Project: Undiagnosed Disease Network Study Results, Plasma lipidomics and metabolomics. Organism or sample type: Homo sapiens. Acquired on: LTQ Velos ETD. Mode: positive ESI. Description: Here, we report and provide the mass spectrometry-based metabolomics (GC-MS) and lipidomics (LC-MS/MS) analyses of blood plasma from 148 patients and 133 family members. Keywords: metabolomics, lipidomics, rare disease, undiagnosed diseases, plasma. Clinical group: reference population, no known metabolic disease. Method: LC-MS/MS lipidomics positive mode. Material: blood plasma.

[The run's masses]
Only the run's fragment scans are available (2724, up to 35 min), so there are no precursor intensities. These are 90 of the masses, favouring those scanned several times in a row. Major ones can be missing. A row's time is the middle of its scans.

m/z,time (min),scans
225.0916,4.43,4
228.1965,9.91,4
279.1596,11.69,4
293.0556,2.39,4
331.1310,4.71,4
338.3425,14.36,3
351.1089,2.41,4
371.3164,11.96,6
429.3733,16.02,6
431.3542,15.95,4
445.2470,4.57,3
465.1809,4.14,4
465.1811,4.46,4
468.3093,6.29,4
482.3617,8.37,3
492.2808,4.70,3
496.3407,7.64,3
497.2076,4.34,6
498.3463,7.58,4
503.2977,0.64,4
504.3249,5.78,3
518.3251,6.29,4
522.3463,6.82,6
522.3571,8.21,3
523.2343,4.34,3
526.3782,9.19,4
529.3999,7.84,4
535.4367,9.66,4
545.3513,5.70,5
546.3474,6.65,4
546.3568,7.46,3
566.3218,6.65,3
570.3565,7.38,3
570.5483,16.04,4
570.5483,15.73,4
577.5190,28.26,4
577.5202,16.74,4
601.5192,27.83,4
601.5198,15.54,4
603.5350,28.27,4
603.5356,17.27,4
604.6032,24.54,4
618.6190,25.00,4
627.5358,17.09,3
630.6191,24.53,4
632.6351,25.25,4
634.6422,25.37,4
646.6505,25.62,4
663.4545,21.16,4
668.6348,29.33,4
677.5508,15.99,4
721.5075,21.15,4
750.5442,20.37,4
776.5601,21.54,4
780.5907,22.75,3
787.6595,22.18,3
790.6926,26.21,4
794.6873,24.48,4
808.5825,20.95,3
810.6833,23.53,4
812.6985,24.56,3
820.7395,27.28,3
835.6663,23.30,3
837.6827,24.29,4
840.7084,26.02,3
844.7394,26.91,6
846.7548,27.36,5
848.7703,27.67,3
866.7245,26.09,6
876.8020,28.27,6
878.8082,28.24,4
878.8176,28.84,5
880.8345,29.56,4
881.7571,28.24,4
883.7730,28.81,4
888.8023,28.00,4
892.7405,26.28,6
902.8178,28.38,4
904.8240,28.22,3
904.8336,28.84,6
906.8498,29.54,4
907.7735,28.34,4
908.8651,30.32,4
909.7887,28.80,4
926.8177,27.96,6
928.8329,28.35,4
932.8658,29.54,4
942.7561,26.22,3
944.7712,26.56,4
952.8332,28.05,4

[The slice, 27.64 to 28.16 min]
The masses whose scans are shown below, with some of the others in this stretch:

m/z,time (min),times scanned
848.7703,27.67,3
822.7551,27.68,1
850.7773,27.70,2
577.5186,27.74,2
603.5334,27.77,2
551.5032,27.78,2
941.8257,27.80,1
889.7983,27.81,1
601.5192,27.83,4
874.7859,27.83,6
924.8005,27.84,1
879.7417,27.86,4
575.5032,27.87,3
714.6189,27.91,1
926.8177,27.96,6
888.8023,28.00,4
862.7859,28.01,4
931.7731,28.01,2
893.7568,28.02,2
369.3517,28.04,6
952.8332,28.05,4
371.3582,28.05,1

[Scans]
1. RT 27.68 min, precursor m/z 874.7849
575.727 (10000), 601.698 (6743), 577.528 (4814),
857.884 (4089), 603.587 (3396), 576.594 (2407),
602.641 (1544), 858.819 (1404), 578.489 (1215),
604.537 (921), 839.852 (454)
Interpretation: Ion formula C55H104NO6+; adduct and structure open. This scan alone may not settle the call.

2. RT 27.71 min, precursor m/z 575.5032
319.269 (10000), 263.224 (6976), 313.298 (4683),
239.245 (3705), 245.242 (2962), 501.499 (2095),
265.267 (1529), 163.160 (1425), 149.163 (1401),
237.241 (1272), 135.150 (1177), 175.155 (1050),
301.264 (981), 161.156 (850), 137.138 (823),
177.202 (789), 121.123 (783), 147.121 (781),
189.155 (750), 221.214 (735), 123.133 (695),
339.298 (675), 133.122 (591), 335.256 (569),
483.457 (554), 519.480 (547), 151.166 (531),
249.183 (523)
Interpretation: Tentative composition C37H67O4+.

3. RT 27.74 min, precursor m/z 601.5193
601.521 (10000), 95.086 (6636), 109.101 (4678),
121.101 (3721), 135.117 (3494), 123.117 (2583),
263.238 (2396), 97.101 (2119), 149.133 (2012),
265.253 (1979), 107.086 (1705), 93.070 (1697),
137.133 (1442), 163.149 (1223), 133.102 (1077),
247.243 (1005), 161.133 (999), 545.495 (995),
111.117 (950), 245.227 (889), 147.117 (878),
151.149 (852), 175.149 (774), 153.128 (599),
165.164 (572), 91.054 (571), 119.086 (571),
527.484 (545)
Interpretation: Tentative composition C39H69O4+. Confidence 0.85.
Peaks: m/z 91.054 C7H7+; m/z 93.070 C7H9+; m/z 95.086 C7H11+; m/z 97.101 C7H13+; m/z 107.086 C8H11+; m/z 109.101 C8H13+; m/z 111.117 C8H15+; m/z 119.086 C9H11+; m/z 121.101 C9H13+; m/z 123.117 C9H15+; m/z 133.102 C10H13+; m/z 135.117 C10H15+; m/z 137.133 C10H17+; m/z 147.117 C11H15+; m/z 149.133 C11H17+; m/z 151.149 C11H19+; m/z 153.128 C10H17O+; m/z 161.133 C12H17+; m/z 163.149 C12H19+; m/z 165.164 C12H21+; m/z 175.149 C13H19+; m/z 245.227 C18H29+; m/z 247.243 C18H31+; m/z 263.238 C18H31O+; m/z 265.253 C18H33O+; m/z 527.484 C36H63O2+; m/z 545.495 C36H65O3+; m/z 601.521 precursor

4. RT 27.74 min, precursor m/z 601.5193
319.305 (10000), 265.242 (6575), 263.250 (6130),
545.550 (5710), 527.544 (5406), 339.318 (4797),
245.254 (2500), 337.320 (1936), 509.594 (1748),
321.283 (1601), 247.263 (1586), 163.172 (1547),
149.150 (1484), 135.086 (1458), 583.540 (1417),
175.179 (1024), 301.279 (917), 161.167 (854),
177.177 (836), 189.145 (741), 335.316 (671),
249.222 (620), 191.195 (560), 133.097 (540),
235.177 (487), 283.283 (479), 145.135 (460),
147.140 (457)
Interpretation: Tentative composition C39H69O4+. This scan alone may not settle the call. Much of the strong signal is not assigned to this ion.

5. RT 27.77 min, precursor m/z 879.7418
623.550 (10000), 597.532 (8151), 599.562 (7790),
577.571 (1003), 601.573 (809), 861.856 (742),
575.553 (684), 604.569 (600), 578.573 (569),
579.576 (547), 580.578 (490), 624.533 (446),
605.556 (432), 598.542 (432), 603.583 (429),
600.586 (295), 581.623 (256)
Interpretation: Ion formula C55H100NaO6+; adduct and structure open. This scan alone may not settle the call.

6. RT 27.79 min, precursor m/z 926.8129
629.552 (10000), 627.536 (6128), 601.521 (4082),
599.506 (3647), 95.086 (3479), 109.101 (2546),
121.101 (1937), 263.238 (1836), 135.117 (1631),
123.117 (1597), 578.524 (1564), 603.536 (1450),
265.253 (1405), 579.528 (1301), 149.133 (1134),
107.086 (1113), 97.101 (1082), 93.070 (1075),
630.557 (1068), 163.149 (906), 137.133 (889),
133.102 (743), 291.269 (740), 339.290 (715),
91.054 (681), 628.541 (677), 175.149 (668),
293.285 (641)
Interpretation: Tentative composition C59H108NO6+.
Peaks: m/z 91.054 C7H7+; m/z 93.070 C7H9+; m/z 95.086 C7H11+; m/z 97.101 C7H13+; m/z 107.086 C8H11+; m/z 109.101 C8H13+; m/z 121.101 C9H13+; m/z 123.117 C9H15+; m/z 133.102 C10H13+; m/z 135.117 C10H15+; m/z 137.133 C10H17+; m/z 149.133 C11H17+; m/z 163.149 C12H19+; m/z 175.149 C13H19+; m/z 263.238 C18H31O+; m/z 265.253 C18H33O+; m/z 291.269 C20H35O+; m/z 293.285 C20H37O+; m/z 339.290 C21H39O3+; m/z 599.506 C39H67O4+; m/z 601.521 C39H69O4+; m/z 603.536 C39H71O4+; m/z 627.536 C41H71O4+; m/z 629.552 C41H73O4+

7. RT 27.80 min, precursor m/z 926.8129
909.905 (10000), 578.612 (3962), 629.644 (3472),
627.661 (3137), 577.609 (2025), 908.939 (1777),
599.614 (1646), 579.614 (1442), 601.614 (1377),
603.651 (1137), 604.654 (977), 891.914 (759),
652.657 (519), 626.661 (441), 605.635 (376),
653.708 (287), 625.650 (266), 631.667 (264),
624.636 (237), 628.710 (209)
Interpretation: Tentative composition C59H106NO6+. The selected precursor is its M+2 isotope peak.

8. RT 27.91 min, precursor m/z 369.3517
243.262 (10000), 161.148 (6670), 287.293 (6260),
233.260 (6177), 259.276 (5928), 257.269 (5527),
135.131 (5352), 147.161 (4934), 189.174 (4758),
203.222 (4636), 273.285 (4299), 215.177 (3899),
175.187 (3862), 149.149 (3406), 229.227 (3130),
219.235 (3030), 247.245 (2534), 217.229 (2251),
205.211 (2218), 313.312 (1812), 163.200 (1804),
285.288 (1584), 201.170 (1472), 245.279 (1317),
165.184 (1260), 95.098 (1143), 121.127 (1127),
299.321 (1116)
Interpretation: Tentative composition C27H45+. This scan alone may not settle the call. Much of the strong signal is not assigned to this ion.

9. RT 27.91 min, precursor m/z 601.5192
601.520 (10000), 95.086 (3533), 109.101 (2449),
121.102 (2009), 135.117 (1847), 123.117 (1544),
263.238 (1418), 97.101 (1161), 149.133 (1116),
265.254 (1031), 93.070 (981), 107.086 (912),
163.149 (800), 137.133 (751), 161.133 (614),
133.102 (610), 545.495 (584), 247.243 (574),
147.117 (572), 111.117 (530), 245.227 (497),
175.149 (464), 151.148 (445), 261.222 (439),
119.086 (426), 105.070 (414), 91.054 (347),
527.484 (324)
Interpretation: Tentative composition C39H69O4+. Confidence 0.85.
Peaks: m/z 91.054 C7H7+; m/z 93.070 C7H9+; m/z 95.086 C7H11+; m/z 97.101 C7H13+; m/z 105.070 C8H9+; m/z 107.086 C8H11+; m/z 109.101 C8H13+; m/z 111.117 C8H15+; m/z 119.086 C9H11+; m/z 121.102 C9H13+; m/z 123.117 C9H15+; m/z 133.102 C10H13+; m/z 135.117 C10H15+; m/z 137.133 C10H17+; m/z 147.117 C11H15+; m/z 149.133 C11H17+; m/z 151.148 C11H19+; m/z 161.133 C12H17+; m/z 163.149 C12H19+; m/z 175.149 C13H19+; m/z 245.227 C18H29+; m/z 247.243 C18H31+; m/z 261.222 C18H29O+; m/z 263.238 C18H31O+; m/z 265.254 C18H33O+; m/z 527.484 C36H63O2+; m/z 545.495 C36H65O3+; m/z 601.520 precursor

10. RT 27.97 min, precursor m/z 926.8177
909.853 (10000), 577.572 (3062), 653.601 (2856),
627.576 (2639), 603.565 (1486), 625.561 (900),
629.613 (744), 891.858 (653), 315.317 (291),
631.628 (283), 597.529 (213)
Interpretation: Ion formula C59H108NO6+; adduct and structure open. This scan alone may not settle the call. Much of the strong signal is not assigned to this ion.

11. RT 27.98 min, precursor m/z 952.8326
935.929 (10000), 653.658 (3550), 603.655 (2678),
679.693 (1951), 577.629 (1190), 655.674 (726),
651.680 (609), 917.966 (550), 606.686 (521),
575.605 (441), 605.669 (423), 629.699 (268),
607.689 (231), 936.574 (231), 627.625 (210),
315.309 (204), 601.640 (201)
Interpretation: Tentative composition C61H110NO6+. This scan alone may not settle the call. Much of the strong signal is not assigned to this ion.

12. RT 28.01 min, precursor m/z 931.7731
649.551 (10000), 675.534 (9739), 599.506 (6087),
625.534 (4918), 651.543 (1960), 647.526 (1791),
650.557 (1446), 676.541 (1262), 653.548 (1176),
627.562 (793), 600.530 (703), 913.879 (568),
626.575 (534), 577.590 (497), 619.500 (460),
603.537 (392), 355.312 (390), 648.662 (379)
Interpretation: Tentative composition C59H104NaO6+. Confidence 0.70.
Peaks: m/z 599.506 C39H67O4+; m/z 625.534 C43H70NaO+; m/z 647.526 C40H71O6+; m/z 653.548 C41H74NaO4+; m/z 675.534 C43H72NaO4+; m/z 676.541 C43H73NaO4+•

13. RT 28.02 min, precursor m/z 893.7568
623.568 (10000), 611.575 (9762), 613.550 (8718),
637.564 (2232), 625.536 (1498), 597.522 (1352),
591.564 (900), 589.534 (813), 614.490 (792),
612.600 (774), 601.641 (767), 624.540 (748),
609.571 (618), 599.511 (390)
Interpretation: Ion formula C56H102NaO6+; adduct and structure open. This scan alone may not settle the call.

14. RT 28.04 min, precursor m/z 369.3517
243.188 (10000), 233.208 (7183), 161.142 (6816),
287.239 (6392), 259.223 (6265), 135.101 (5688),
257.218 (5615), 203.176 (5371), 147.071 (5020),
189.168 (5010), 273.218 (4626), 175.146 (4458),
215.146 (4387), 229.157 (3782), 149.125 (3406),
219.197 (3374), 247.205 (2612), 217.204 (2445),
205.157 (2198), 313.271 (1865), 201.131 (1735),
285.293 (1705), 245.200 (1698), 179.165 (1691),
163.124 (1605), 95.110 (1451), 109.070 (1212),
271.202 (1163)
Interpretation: Tentative composition C27H45+. This scan alone may not settle the call. Much of the strong signal is not assigned to this ion.

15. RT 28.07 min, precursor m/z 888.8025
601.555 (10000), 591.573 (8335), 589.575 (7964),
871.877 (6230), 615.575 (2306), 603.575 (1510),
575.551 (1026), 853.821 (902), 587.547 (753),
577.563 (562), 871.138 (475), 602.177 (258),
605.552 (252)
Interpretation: Tentative composition C56H106NO6+.
Peaks: m/z 591.573 C39H75O3+; m/z 601.555 C40H73O3+; m/z 603.575 C40H75O3+; m/z 615.575 C41H75O3+

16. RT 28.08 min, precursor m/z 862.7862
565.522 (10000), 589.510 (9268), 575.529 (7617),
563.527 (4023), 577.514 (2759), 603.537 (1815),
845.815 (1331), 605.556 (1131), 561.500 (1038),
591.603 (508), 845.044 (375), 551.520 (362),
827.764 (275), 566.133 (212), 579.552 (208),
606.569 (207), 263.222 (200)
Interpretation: Tentative composition C54H104NO6+. Confidence 0.79.
Peaks: m/z 565.522 C36H69O4+; m/z 575.529 C37H69NO3+•; m/z 589.510 C37H67NO4+•; m/z 603.537 C39H71O4+

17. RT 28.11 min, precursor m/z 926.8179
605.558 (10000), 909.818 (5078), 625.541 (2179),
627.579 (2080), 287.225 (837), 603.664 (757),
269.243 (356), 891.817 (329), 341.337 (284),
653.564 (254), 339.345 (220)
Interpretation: Ion formula C59H108NO6+; adduct and structure open. This scan alone may not settle the call.

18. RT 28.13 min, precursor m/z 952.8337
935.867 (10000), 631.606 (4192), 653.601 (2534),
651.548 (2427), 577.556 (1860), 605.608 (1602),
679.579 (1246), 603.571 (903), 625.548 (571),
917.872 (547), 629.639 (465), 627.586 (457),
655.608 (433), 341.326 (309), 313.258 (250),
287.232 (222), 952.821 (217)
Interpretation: Tentative composition C61H110NO6+.

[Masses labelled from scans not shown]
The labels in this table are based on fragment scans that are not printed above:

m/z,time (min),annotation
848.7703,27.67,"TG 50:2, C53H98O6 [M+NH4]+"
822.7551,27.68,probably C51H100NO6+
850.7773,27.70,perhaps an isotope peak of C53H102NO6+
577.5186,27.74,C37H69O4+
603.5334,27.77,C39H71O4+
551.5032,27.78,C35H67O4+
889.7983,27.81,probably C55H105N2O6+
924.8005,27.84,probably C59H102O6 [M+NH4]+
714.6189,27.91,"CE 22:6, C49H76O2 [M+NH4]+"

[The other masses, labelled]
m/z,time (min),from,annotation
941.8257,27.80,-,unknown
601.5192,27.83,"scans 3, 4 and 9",tentatively C39H69O4+
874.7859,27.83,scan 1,probably C55H104NO6+
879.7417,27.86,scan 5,probably C55H100NaO6+
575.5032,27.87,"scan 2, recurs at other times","tentatively C37H67O4+ (perhaps background, or a peak's tail)"
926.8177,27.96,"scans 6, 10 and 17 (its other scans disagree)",tentatively C59H108NO6+
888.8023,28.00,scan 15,tentatively C56H106NO6+
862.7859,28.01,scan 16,tentatively C54H104NO6+
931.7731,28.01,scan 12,tentatively C59H104NaO6+
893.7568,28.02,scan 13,probably C56H102NaO6+
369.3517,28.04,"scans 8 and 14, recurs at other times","tentatively C27H45+ (the spectrum may be mixed) (perhaps background, or a peak's tail)"
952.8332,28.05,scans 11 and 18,tentatively C61H110NO6+ (the spectrum may be mixed)
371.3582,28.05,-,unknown